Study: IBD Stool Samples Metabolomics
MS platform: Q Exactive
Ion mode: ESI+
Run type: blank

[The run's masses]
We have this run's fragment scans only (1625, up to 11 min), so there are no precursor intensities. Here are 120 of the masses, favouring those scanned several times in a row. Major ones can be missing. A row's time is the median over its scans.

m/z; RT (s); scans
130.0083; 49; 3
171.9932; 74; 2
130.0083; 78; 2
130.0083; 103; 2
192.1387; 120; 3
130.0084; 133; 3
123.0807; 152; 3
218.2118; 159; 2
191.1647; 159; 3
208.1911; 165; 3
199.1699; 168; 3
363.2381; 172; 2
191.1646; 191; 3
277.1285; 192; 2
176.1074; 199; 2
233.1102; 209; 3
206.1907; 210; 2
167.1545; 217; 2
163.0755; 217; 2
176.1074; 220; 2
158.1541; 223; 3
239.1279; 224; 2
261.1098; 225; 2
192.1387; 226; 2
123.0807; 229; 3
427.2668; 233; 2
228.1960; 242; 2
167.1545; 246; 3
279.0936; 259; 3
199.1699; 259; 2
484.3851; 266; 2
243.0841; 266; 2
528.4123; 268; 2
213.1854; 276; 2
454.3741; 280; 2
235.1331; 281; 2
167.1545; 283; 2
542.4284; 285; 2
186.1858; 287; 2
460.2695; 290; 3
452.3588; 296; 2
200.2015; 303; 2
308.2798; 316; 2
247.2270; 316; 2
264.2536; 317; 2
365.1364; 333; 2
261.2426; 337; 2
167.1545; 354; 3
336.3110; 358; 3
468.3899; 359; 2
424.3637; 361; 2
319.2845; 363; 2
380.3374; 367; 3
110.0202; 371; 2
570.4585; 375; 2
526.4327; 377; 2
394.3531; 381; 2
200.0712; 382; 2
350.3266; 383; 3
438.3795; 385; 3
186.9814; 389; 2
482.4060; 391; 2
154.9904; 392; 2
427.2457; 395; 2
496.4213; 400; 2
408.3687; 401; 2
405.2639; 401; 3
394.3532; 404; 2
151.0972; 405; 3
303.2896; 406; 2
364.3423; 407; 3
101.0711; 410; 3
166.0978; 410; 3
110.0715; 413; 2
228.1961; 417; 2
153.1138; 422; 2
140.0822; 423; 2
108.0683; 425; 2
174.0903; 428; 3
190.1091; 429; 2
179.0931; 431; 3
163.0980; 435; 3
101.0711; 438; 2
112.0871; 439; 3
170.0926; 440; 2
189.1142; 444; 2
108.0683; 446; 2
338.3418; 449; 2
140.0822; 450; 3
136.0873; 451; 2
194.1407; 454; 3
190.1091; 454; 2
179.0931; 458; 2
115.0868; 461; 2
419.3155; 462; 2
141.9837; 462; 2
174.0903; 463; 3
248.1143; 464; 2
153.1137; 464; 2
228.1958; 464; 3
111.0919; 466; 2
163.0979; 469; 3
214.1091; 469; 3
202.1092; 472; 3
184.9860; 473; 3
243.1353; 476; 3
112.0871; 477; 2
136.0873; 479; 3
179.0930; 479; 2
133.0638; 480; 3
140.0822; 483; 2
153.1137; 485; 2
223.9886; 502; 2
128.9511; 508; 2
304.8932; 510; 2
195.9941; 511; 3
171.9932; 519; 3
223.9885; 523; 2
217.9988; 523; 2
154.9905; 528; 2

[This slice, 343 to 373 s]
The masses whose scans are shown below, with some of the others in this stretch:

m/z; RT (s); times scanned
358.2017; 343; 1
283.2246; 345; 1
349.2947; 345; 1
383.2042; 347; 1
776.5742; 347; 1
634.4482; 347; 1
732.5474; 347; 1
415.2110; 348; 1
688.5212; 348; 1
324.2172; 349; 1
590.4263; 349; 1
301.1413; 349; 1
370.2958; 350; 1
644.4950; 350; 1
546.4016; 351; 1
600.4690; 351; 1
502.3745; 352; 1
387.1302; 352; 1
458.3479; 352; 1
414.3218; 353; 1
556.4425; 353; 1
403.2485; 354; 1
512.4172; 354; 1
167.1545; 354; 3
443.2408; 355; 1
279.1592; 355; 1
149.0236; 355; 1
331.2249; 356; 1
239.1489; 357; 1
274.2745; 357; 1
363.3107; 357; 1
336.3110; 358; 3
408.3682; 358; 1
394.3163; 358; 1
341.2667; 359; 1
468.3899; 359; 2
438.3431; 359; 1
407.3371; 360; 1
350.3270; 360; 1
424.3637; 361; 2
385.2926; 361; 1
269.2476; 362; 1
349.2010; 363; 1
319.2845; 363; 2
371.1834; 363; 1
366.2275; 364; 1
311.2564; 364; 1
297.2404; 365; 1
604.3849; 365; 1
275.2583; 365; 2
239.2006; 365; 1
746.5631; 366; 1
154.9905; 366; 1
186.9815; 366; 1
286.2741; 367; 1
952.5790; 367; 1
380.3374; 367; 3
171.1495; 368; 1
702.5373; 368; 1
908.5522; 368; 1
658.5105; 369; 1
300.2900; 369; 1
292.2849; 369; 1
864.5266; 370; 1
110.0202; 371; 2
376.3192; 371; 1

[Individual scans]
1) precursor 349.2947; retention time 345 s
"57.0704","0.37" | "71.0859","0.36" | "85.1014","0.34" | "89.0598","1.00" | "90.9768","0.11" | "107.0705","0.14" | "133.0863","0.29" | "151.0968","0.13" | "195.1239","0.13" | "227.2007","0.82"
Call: [M+H]+ of C19H40O5; a weak lead is 2-[2-[2-(2-undecoxyethoxy)ethoxy]ethoxy]ethanol, CCCCCCCCCCCOCCOCCOCCOCCO or something close to it. (p = 0.66). Class: Organooxygen compounds.
Peak formulas, by exact mass: 57.0704 = C4H9+; 71.0859 = C5H11+; 85.1014 = C6H13+; 107.0705 = C4H11O3+; 151.0968 = C6H15O4+; 195.1239 = C8H19O5+

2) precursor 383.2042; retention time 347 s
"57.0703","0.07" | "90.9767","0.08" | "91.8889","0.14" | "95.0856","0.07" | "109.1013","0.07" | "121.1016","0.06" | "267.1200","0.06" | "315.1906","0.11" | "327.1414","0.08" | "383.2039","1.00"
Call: Best ion formula, uncertain: C18H32NaO7+.

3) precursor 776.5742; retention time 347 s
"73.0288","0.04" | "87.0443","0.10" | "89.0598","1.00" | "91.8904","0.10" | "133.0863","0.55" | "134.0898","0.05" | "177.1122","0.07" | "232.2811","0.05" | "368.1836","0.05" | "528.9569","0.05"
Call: Best ion formula, uncertain: C38H82NO14+. (p = 0.50). Class: Organooxygen compounds.
Candidates for C38H78O14 [M+NH4]+, with the chance of each: CCCCCCCCCCCCOCCOCCOCCOCCOCCOCCOCCOCCOCCOCCOCCOCCOCCO, p=0.42; not listed, p=0.58
Peak formulas, by exact mass: 73.0288 = C3H5O2+; 87.0443 = C4H7O2+; 89.0598 = C4H9O2+; 133.0863 = C6H13O3+; 177.1122 = C8H17O4+

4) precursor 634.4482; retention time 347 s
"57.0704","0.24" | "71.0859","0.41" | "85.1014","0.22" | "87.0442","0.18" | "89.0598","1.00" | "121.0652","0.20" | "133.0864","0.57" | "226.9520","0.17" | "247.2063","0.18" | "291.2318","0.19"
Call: Small ions: 133.0864 C6H13O3+, 121.0652 C8H9O+, 89.0598 C4H9O2+, 87.0442 C4H7O2+, 85.1014 C6H13+, 71.0859 C5H11+, 57.0704 C4H9+. Commonly read as 133.0864 (polyethylene glycol unit), 89.0598 (polyethylene glycol unit), though other structures fit.

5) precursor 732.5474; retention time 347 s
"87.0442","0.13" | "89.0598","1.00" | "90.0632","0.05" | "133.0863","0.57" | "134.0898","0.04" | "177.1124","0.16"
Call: [M+NH4]+ of C36H74O13; a weak lead is CCCCCCCCCCCCOCCOCCOCCOCCOCCOCCOCCOCCOCCOCCOCCOCCO or something close to it. (p = 0.52). Class: Organooxygen compounds.
Peak formulas, by exact mass: 87.0442 = C4H7O2+; 89.0598 = C4H9O2+; 133.0863 = C6H13O3+; 177.1124 = C8H17O4+

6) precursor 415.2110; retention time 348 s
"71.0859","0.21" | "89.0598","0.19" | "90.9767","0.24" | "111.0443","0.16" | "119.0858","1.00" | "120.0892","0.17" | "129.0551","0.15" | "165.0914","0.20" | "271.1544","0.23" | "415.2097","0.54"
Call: Small ions: 165.0914 C10H13O2+, 129.0551 C6H9O3+, 119.0858 C9H11+, 111.0443 C6H7O2+, 89.0598 C4H9O2+, 71.0859 C5H11+. Commonly read as 89.0598 (polyethylene glycol unit), though other structures fit.

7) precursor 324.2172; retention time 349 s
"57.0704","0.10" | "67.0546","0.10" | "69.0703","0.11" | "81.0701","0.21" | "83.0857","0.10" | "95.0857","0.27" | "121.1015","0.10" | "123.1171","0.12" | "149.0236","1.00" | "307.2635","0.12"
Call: [M+NH4]+ of C18H26O4; a weak lead is 2-O-(3-methylbutyl) 1-O-pentyl benzene-1,2-dicarboxylate, CCCCCOC(=O)c1ccccc1C(=O)OCCC(C)C or something close to it. (p = 0.51).
Peak formulas, by exact mass: 57.0704 = C4H9+; 67.0546 = C5H7+; 69.0703 = C5H9+; 81.0701 = C6H9+; 83.0857 = C6H11+; 95.0857 = C7H11+; 121.1015 = C9H13+; 123.1171 = C9H15+; 149.0236 = C8H5O3+

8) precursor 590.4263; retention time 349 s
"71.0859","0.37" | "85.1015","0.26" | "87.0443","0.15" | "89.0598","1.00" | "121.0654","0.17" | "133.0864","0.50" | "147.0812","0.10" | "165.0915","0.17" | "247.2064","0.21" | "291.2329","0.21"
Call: [M+NH4]+ of C31H56O9; a weak lead is CCCCCCCCCc1ccc(OCCOCCOCCOCCOCCOCCOCCOCCO)cc1 or something close to it. (p = 0.53). Class: Phenol ethers.
Candidates for C31H56O9 [M+NH4]+, with the chance of each: CCCCCCCCCc1ccc(OCCOCCOCCOCCOCCOCCOCCOCCO)cc1, p=0.42; CCCCCCC(C)(C)c1ccc(OCCOCCOCCOCCOCCOCCOCCOCCO)cc1, p=0.07; CCC(C)CCC(CC)c1ccc(OCCOCCOCCOCCOCCOCCOCCOCCO)cc1, p=0.03; not listed, p=0.48
Peak formulas, by exact mass: 71.0859 = C5H11+; 85.1015 = C6H13+; 87.0443 = C4H7O2+; 121.0654 = C8H9O+; 147.0812 = C10H11O+; 165.0915 = C10H13O2+; 247.2064 = C17H27O+; 291.2329 = C19H31O2+

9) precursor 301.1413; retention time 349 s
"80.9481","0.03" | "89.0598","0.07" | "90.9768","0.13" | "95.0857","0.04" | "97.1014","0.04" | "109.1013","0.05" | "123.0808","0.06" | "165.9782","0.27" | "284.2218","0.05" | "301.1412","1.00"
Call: The ion is C16H22NaO4+. This ion alone may not settle the call.

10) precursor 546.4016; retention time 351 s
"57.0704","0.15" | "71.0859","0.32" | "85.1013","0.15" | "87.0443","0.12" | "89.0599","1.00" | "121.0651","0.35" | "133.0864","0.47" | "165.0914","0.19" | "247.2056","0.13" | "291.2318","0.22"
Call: Tentatively CCCCCCCCCc1ccc(OCCOCCOCCOCCOCCOCCOCCO)cc1 (C29H52O8, [M+NH4]+). (p = 0.54). Class: Phenol ethers.
Candidates for C29H52O8 [M+NH4]+, with the chance of each: CCCCCCCCCc1ccc(OCCOCCOCCOCCOCCOCCOCCO)cc1, p=0.54; CCCCCCC(C)(C)c1ccc(OCCOCCOCCOCCOCCOCCOCCO)cc1, p=0.09; CCC(C)CCC(CC)c1ccc(OCCOCCOCCOCCOCCOCCOCCO)cc1, p=0.04; not listed, p=0.33
Peak formulas, by exact mass: 57.0704 = C4H9+; 71.0859 = C5H11+; 85.1013 = C6H13+; 87.0443 = C4H7O2+; 121.0651 = C8H9O+; 165.0914 = C10H13O2+; 247.2056 = C17H27O+; 291.2318 = C19H31O2+

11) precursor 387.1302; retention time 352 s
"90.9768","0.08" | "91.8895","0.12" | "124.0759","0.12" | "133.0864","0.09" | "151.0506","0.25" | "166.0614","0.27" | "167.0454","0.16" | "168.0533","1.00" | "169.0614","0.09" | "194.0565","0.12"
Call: [M+H]+ of C18H18N4O6; a weak lead is COc1ccc(N=NC(C(C)=O)C(=O)Nc2ccccc2OC)c([N+](=O)[O-])c1 or something close to it. (p = 0.52).
Candidates for C18H18N4O6 [M+H]+, with the chance of each: COc1ccc(N=NC(C(C)=O)C(=O)Nc2ccccc2OC)c([N+](=O)[O-])c1, p=0.33; COc1cc([N+](=O)[O-])ccc1N=NC(C(C)=O)C(=O)Nc1ccccc1OC, p=0.23; not listed, p=0.44
Peak formulas, by exact mass: 124.0759 = C7H10NO+; 133.0864 = C6H13O3+; 151.0506 = C7H7N2O2+; 166.0614 = C7H8N3O2+; 167.0454 = C7H7N2O3+; 168.0533 = C7H8N2O3+•; 169.0614 = C7H9N2O3+; 194.0565 = C8H8N3O3+

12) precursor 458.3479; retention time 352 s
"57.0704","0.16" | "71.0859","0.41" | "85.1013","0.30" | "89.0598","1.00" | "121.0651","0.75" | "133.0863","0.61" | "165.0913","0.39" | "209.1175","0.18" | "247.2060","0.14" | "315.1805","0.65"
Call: C25H48NO6+; most likely C25H44O6 as [M+NH4]+. No structure assigned. (p = 0.97). Class: Benzene and substituted derivatives.
Candidates for C25H44O6 [M+NH4]+, with the chance of each: CCCCCCC(C)(C)c1ccc(OCCOCCOCCOCCOCCO)cc1, p=0.28; CCCCCCCCCc1ccc(OCCOCCOCCOCCOCCO)cc1, p=0.14; not listed, p=0.58
Peak formulas, by exact mass: 57.0704 = C4H9+; 71.0859 = C5H11+; 85.1013 = C6H13+; 121.0651 = C8H9O+; 165.0913 = C10H13O2+; 209.1175 = C12H17O3+; 247.2060 = C17H27O+; 315.1805 = C16H27O6+

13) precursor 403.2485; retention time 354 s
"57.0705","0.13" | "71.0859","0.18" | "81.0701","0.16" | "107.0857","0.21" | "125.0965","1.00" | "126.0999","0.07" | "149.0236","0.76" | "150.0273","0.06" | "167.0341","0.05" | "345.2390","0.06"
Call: C24H35O5+; most likely C24H34O5 as [M+H]+. No structure assigned. (p = 0.86). Class: Benzene and substituted derivatives.
Peak formulas, by exact mass: 57.0705 = C4H9+; 71.0859 = C5H11+; 81.0701 = C6H9+; 107.0857 = C8H11+; 125.0965 = C8H13O+; 149.0236 = C8H5O3+; 167.0341 = C8H7O4+

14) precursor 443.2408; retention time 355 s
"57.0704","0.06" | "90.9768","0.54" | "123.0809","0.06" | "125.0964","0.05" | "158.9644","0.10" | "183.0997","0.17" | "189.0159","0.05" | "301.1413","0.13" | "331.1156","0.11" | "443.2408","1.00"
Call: C24H36NaO6+; most likely C24H36O6 as [M+Na]+. No structure assigned.

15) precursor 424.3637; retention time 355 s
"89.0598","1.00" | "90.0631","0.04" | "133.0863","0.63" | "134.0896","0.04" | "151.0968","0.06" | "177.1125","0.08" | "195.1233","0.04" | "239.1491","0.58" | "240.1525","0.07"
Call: Likely Laureth-5, CCCCCCCCCCCCOCCOCCOCCOCCOCCO or a close isomer (C22H46O6, [M+NH4]+). (p = 0.78). Class: Organooxygen compounds.
Candidates for C22H46O6 [M+NH4]+, with the chance of each: Laureth-5, CCCCCCCCCCCCOCCOCCOCCOCCOCCO, p=0.49; CCCCCCCCCCC(C)OCCOCCOCCOCCOCCO, p=0.17; CCCCCCCCCC(CC)OCCOCCOCCOCCOCCO, p=0.09; CCCCCCCC(CCCC)OCCOCCOCCOCCOCCO, p=0.04; not listed, p=0.21
Peak formulas, by exact mass: 151.0968 = C6H15O4+; 239.1491 = C10H23O6+

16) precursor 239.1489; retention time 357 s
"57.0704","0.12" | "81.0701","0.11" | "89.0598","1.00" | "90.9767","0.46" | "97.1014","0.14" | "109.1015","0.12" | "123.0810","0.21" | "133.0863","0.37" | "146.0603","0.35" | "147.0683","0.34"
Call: Best ion formula, uncertain: C10H23O6+. May be an in-source fragment. (p = 0.60).
Peak formulas, by exact mass: 57.0704 = C4H9+; 81.0701 = C6H9+; 89.0598 = C4H9O2+; 97.1014 = C7H13+; 109.1015 = C8H13+; 123.0810 = C8H11O+; 133.0863 = C6H13O3+

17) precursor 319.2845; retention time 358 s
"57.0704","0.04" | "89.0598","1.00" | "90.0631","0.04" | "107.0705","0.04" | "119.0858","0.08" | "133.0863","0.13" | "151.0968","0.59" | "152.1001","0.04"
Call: [M+H]+ of Triethylene Glycol Monododecyl Ether (C18H38O4); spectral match. CCCCCCCCCCCCOCCOCCOCCO Chain, branch and double-bond positions are not determined.
Peak formulas, by exact mass: 57.0704 = C4H9+; 107.0705 = C4H11O3+; 151.0968 = C6H15O4+

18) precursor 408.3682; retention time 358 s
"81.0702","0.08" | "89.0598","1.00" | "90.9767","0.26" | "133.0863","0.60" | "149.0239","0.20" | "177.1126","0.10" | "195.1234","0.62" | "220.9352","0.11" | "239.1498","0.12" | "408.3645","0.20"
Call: Small ions: 133.0863 C6H13O3+, 89.0598 C4H9O2+, 81.0702 C6H9+. Commonly read as 133.0863 (polyethylene glycol unit), 89.0598 (polyethylene glycol unit), though other structures fit.

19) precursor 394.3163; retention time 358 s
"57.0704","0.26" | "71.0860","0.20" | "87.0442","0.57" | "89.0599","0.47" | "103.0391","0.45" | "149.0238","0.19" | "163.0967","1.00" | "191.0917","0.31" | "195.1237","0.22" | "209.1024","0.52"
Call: C20H44NO6+; most likely C20H40O6 as [M+NH4]+. No structure assigned. (p = 0.98).
Candidates for C20H40O6 [M+NH4]+, with the chance of each: CCCCCCCCCCCCOC(=O)COCCOCCOCCO (in silico), p=0.10; 2-[2-[2-(2-dodecoxyethoxy)ethoxy]ethoxy]acetic acid, CCCCCCCCCCCCOCCOCCOCCOCC(=O)O, p=0.04; not listed, p=0.86
Peak formulas, by exact mass: 57.0704 = C4H9+; 71.0860 = C5H11+; 87.0442 = C4H7O2+; 89.0599 = C4H9O2+; 103.0391 = C4H7O3+; 163.0967 = C7H15O4+; 191.0917 = C8H15O5+; 195.1237 = C8H19O5+; 209.1024 = C8H17O6+

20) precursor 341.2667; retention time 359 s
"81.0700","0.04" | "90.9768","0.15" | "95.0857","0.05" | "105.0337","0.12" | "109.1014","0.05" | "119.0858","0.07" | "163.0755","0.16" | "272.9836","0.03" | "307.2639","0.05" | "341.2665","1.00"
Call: Appears at about the same time as scan 17, and the two masses fit one molecule, C18H38O4, as [M+H]+ there and [M+Na]+ here. So this ion is probably C18H38NaO4+.

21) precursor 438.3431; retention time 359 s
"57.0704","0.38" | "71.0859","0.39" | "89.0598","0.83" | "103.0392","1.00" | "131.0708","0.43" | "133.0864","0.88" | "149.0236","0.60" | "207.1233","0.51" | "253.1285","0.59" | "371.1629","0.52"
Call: Best ion formula, uncertain: C22H48NO7+. (p = 0.65).
Candidates for C22H44O7 [M+NH4]+, with the chance of each: 3,6,9,12,15-Pentaoxaheptacosanoicacid, CCCCCCCCCCCCOCCOCCOCCOCCOCC(=O)O, p=0.17; CCCCCCCCCCCCOC(=O)COCCOCCOCCOCCO (in silico), p=0.07; not listed, p=0.76
Peak formulas, by exact mass: 57.0704 = C4H9+; 71.0859 = C5H11+; 89.0598 = C4H9O2+; 103.0392 = C4H7O3+; 131.0708 = C6H11O3+; 133.0864 = C6H13O3+; 207.1233 = C9H19O5+; 253.1285 = C10H21O7+

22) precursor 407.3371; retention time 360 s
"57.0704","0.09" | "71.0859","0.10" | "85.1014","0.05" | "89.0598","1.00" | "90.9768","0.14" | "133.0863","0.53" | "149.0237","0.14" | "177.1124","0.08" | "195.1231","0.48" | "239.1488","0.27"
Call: Appears at about the same time as scan 15, and together they fit one molecule, C22H46O6, as [M+NH4]+ there and [M+H]+ here. Formula C22H46O6, ion [M+H]+. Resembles Laureth-5 (CCCCCCCCCCCCOCCOCCOCCOCCOCCO) but not peak for peak; possibly an isomer. Chain, branch and double-bond positions are not determined. Belongs to Organic oxygen compounds / Organooxygen compounds.
Peak formulas, by exact mass: 57.0704 = C4H9+; 71.0859 = C5H11+; 85.1014 = C6H13+; 195.1231 = C8H19O5+; 239.1488 = C10H23O6+

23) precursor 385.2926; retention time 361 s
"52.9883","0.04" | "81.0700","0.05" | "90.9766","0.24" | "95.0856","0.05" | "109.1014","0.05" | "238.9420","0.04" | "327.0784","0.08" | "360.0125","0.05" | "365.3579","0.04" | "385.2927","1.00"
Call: The ion is C20H42NaO5+. This ion alone may not settle the call.

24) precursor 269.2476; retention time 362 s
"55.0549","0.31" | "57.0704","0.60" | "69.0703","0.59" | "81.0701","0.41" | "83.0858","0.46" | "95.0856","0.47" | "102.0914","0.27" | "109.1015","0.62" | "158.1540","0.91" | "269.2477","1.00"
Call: The ion is C17H33O2+. (p = 1.00).
Peak formulas, by exact mass: 55.0549 = C4H7+; 57.0704 = C4H9+; 69.0703 = C5H9+; 81.0701 = C6H9+; 83.0858 = C6H11+; 95.0856 = C7H11+; 109.1015 = C8H13+; 269.2477 = C17H33O2+ precursor

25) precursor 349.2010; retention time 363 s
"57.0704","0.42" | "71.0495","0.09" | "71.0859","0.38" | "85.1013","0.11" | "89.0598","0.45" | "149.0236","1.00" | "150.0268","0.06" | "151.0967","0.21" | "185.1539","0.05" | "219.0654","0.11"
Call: C20H29O5+; most likely C20H28O5 as [M+H]+. No structure assigned. (p = 0.98). Class: Benzene and substituted derivatives.
Peak formulas, by exact mass: 57.0704 = C4H9+; 71.0495 = C4H7O+; 71.0859 = C5H11+; 85.1013 = C6H13+; 149.0236 = C8H5O3+; 151.0967 = C6H15O4+; 185.1539 = C11H21O2+; 219.0654 = C12H11O4+

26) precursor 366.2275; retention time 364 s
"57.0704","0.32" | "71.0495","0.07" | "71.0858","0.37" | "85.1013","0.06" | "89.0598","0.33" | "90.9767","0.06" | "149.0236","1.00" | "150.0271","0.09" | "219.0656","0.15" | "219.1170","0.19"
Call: Comes out with scan 25, and together they fit one molecule, C20H28O5, as [M+H]+ there and [M+NH4]+ here. That would make the ion C20H32NO5+.
Peak formulas, by exact mass: 57.0704 = C4H9+; 71.0495 = C4H7O+; 71.0858 = C5H11+; 85.1013 = C6H13+; 149.0236 = C8H5O3+; 219.1170 = C17H15+

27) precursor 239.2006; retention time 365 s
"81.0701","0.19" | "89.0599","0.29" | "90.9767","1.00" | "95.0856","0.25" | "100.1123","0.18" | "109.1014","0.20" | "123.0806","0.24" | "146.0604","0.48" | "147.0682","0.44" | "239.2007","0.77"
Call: Best ion formula, uncertain: C15H27O2+.

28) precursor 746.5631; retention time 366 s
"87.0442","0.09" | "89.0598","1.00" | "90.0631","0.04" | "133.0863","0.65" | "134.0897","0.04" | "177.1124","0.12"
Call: C37H80NO13+; most likely C37H76O13 as [M+NH4]+. No structure assigned. (p = 0.87). Class: Organooxygen compounds.
Candidates for C37H76O13 [M+NH4]+, with the chance of each: CCCCCCCCCCCCCOCCOCCOCCOCCOCCOCCOCCOCCOCCOCCOCCOCCO, p=0.46; CC(C)CCCCCCCCCCOCCOCCOCCOCCOCCOCCOCCOCCOCCOCCOCCOCCO, p=0.04; not listed, p=0.50
Peak formulas, by exact mass: 87.0442 = C4H7O2+; 89.0598 = C4H9O2+; 133.0863 = C6H13O3+; 177.1124 = C8H17O4+

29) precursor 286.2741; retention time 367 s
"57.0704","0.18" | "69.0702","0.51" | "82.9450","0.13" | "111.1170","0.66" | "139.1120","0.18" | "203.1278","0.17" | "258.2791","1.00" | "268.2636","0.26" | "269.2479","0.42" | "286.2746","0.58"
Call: C17H36NO2+; most likely C17H35NO2 as [M+H]+. No structure assigned. (p = 0.90).
Peak formulas, by exact mass: 57.0704 = C4H9+; 69.0702 = C5H9+; 111.1170 = C8H15+; 139.1120 = C9H15O+; 258.2791 = C16H36NO+ loss of CO; 268.2636 = C17H34NO+ loss of H2O; 269.2479 = C17H33O2+ loss of NH3; 286.2746 = C17H36NO2+ precursor

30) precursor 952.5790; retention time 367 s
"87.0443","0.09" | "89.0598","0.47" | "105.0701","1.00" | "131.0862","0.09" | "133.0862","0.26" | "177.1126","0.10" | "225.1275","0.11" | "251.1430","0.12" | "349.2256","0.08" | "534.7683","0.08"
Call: Small ions: 133.0862 C6H13O3+, 131.0862 C10H11+, 105.0701 C8H9+, 89.0598 C4H9O2+, 87.0443 C4H7O2+. Commonly read as 133.0862 (polyethylene glycol unit), 89.0598 (polyethylene glycol unit), though other structures fit.

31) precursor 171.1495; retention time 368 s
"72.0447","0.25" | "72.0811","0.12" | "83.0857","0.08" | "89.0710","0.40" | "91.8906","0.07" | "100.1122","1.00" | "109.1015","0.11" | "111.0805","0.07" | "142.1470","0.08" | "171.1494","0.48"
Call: C9H19N2O+; most likely C9H18N2O as [M+H]+. No structure assigned. (p = 0.91).
Candidates for C9H18N2O [M+H]+, with the chance of each: 3-amino-N-cyclohexylpropanamide, NCCC(=O)NC1CCCCC1, p=0.04; 1-Cyclohexyl-3-ethylurea, CCNC(=O)NC1CCCCC1, p=0.04; 2-amino-N-cyclohexylpropanamide, CC(N)C(=O)NC1CCCCC1, p=0.03; not listed, p=0.89
Peak formulas, by exact mass: 72.0447 = C3H6NO+ loss of C6H13N; 72.0811 = C4H10N+ loss of C5H9NO; 83.0857 = C6H11+ loss of C3H8N2O; 89.0710 = C3H9N2O+ loss of C6H10; 100.1122 = C6H14N+ loss of C3H5NO; 109.1015 = C8H13+ loss of CH6N2O; 111.0805 = C7H11O+ loss of C2H8N2; 171.1494 = C9H19N2O+ precursor

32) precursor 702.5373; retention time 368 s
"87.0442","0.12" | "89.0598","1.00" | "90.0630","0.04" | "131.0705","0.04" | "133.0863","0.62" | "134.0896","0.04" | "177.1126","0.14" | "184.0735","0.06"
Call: Best ion formula, uncertain: C35H76NO12+. (p = 0.58).
Candidates for C35H72O12 [M+NH4]+, with the chance of each: CCCCCCCCCCCCCOCCOCCOCCOCCOCCOCCOCCOCCOCCOCCOCCO, p=0.41; not listed, p=0.59
Peak formulas, by exact mass: 87.0442 = C4H7O2+; 89.0598 = C4H9O2+; 133.0863 = C6H13O3+; 177.1126 = C8H17O4+

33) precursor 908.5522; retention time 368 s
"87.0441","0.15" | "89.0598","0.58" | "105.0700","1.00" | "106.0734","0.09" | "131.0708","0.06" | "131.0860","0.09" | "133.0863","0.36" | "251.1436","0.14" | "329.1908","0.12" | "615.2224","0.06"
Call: Small ions: 133.0863 C6H13O3+, 131.0860 C10H11+, 131.0708 C6H11O3+, 105.0700 C8H9+, 89.0598 C4H9O2+, 87.0441 C4H7O2+. Commonly read as 133.0863 (polyethylene glycol unit), 89.0598 (polyethylene glycol unit), though other structures fit.

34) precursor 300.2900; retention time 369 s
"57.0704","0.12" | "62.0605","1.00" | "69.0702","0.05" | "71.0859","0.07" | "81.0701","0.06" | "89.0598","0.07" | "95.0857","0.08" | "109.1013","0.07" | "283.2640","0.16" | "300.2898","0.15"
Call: Level 2: Palmitoylethanolamide | C18H37NO2 | [M+H]+ | CCCCCCCCCCCCCCCC(=O)NCCO Lipid shorthand: NAE 16:0. Chain, branch and double-bond positions are not determined. (Carboximidic acids and derivatives).
Peak formulas, by exact mass: 57.0704 = C4H9+; 62.0605 = C2H8NO+; 69.0702 = C5H9+; 71.0859 = C5H11+; 81.0701 = C6H9+; 95.0857 = C7H11+; 109.1013 = C8H13+; 283.2640 = C18H35O2+ loss of NH3; 300.2898 = C18H38NO2+ precursor

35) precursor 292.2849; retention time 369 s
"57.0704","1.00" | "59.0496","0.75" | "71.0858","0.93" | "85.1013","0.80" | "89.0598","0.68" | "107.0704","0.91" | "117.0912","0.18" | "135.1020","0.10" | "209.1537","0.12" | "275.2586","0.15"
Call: Likely 2-(2-dodecoxyethoxy)ethanol, CCCCCCCCCCCCOCCOCCO or a close isomer (C16H34O3, [M+NH4]+). (p = 0.72). Class: Organooxygen compounds.
Peak formulas, by exact mass: 57.0704 = C4H9+; 59.0496 = C3H7O+; 71.0858 = C5H11+; 85.1013 = C6H13+; 107.0704 = C4H11O3+; 117.0912 = C6H13O2+; 135.1020 = C6H15O3+; 275.2586 = C16H35O3+ loss of NH3

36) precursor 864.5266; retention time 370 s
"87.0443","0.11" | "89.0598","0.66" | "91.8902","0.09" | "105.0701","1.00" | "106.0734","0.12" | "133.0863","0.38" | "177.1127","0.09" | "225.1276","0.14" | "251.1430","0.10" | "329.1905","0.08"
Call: Small ions: 133.0863 C6H13O3+, 105.0701 C8H9+, 89.0598 C4H9O2+, 87.0443 C4H7O2+. Commonly read as 133.0863 (polyethylene glycol unit), 89.0598 (polyethylene glycol unit), though other structures fit.

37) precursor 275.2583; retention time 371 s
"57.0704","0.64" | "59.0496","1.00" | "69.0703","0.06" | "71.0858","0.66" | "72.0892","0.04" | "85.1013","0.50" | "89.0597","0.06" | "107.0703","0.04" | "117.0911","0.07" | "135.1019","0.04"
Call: Appears at about the same time as scan 35, and the two masses fit one molecule, C16H34O3, as [M+NH4]+ there and [M+H]+ here. The ion is then C16H35O3+.
Peak formulas, by exact mass: 57.0704 = C4H9+; 59.0496 = C3H7O+; 69.0703 = C5H9+; 71.0858 = C5H11+; 85.1013 = C6H13+; 107.0703 = C4H11O3+; 117.0911 = C6H13O2+

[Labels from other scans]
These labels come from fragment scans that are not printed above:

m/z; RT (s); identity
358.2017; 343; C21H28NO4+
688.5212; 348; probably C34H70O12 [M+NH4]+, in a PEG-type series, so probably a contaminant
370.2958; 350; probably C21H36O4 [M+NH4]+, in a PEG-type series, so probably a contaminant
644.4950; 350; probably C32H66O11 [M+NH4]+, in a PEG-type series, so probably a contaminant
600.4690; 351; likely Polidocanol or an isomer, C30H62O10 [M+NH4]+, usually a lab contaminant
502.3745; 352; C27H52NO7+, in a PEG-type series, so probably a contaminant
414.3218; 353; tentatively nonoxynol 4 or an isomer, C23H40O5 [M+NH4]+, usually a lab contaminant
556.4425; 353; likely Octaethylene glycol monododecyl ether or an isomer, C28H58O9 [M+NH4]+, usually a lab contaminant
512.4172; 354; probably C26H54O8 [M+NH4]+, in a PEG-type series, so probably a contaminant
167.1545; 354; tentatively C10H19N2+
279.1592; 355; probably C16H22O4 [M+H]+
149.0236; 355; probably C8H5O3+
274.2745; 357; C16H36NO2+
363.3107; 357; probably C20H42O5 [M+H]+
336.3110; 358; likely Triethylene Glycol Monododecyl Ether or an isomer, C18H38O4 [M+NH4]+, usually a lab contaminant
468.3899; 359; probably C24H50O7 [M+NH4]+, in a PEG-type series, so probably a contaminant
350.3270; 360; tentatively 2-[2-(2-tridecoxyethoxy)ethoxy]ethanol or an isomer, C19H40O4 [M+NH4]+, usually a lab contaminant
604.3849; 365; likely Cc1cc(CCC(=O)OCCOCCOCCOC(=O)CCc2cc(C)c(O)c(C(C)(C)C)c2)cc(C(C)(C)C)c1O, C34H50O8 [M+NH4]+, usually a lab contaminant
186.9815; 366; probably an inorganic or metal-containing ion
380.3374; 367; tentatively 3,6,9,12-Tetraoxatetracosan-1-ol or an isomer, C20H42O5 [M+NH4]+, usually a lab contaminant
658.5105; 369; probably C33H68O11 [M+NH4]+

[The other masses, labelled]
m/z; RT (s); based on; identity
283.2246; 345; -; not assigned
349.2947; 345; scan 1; tentatively 2-[2-[2-(2-undecoxyethoxy)ethoxy]ethoxy]ethanol or an isomer, C19H40O5 [M+H]+, usually a lab contaminant
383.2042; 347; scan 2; tentatively C18H32NaO7+
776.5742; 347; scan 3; tentatively C38H82NO14+, in a PEG-type series, so probably a contaminant
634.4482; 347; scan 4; not assigned
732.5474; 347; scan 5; tentatively CCCCCCCCCCCCOCCOCCOCCOCCOCCOCCOCCOCCOCCOCCOCCOCCO or an isomer, C36H74O13 [M+NH4]+, usually a lab contaminant
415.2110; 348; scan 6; not assigned
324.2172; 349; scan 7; tentatively 2-O-(3-methylbutyl) 1-O-pentyl benzene-1,2-dicarboxylate or an isomer, C18H26O4 [M+NH4]+, usually a lab contaminant
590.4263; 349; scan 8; tentatively CCCCCCCCCc1ccc(OCCOCCOCCOCCOCCOCCOCCOCCO)cc1 or an isomer, C31H56O9 [M+NH4]+, usually a lab contaminant
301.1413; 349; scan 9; probably C16H22NaO4+
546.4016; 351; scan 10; tentatively CCCCCCCCCc1ccc(OCCOCCOCCOCCOCCOCCOCCO)cc1, C29H52O8 [M+NH4]+, usually a lab contaminant
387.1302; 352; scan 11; tentatively COc1ccc(N=NC(C(C)=O)C(=O)Nc2ccccc2OC)c([N+](=O)[O-])c1 or an isomer, C18H18N4O6 [M+H]+, usually a lab contaminant
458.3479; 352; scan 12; probably C25H44O6 [M+NH4]+, in a PEG-type series, so probably a contaminant
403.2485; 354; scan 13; probably C24H34O5 [M+H]+
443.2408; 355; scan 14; probably C24H36O6 [M+Na]+
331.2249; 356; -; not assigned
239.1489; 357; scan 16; tentatively C10H23O6+
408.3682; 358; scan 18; not assigned
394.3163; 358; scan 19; probably C20H40O6 [M+NH4]+
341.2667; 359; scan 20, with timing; probably [M+Na]+ of the molecule that gives 319.2845 (putatively Triethylene Glycol Monododecyl Ether or an isomer), usually a lab contaminant
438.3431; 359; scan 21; tentatively C22H48NO7+
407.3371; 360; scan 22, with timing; probably [M+H]+ of the molecule that gives 424.3637 (likely Laureth-5 or an isomer), usually a lab contaminant
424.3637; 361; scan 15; likely Laureth-5 or an isomer, C22H46O6 [M+NH4]+, usually a lab contaminant
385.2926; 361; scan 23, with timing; probably [M+Na]+ of the molecule that gives 363.3107 (C20H42O5)
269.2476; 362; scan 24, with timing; probably [M+H-NH3]+ of the molecule that gives 286.2741 (C17H35NO2)
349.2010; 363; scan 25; probably C20H28O5 [M+H]+
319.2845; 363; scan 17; putatively Triethylene Glycol Monododecyl Ether or an isomer, C18H38O4 [M+H]+, usually a lab contaminant
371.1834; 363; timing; probably [M+Na]+ of the molecule that gives 349.2010 (C20H28O5)
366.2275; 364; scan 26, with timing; probably [M+NH4]+ of the molecule that gives 349.2010 (C20H28O5)
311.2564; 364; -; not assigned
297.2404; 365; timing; probably [M+Na]+ of the molecule that gives 292.2849 (likely 2-(2-dodecoxyethoxy)ethanol or an isomer), usually a lab contaminant
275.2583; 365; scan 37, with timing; probably [M+H]+ of the molecule that gives 292.2849 (likely 2-(2-dodecoxyethoxy)ethanol or an isomer), usually a lab contaminant
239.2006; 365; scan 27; tentatively C15H27O2+
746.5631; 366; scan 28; probably C37H76O13 [M+NH4]+
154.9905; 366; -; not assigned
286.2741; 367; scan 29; probably C17H35NO2 [M+H]+
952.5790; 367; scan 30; not assigned
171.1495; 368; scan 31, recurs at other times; probably C9H18N2O [M+H]+ (perhaps background, or a peak's tail)
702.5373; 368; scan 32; tentatively C35H76NO12+
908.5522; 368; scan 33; not assigned
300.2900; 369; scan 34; putatively Palmitoylethanolamide or an isomer, C18H37NO2 [M+H]+
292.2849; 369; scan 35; likely 2-(2-dodecoxyethoxy)ethanol or an isomer, C16H34O3 [M+NH4]+, usually a lab contaminant
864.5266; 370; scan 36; not assigned
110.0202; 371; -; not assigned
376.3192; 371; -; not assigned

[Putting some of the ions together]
- At 357 s, 2 masses probably come from one molecule, C20H42O5: 363.3107 [M+H]+ and 385.2926 [M+Na]+.
- At 361 s, 2 masses probably come from one molecule, likely Laureth-5 or an isomer (C22H46O6), usually a lab contaminant: 424.3637 [M+NH4]+ and 407.3371 [M+H]+.
- At 363 s, 3 masses probably come from one molecule, C20H28O5: 349.2010 [M+H]+, 371.1834 [M+Na]+ and 366.2275 [M+NH4]+.
- At 363 s, 2 masses probably come from one molecule, putatively Triethylene Glycol Monododecyl Ether or an isomer (C18H38O4), usually a lab contaminant: 319.2845 [M+H]+ and 341.2667 [M+Na]+.
- At 367 s, 2 masses probably come from one molecule, C17H35NO2: 286.2741 [M+H]+ and 269.2476 [M+H-NH3]+.
- At 369 s, 3 masses probably come from one molecule, likely 2-(2-dodecoxyethoxy)ethanol or an isomer (C16H34O3), usually a lab contaminant: 292.2849 [M+NH4]+, 275.2583 [M+H]+ and 297.2404 [M+Na]+.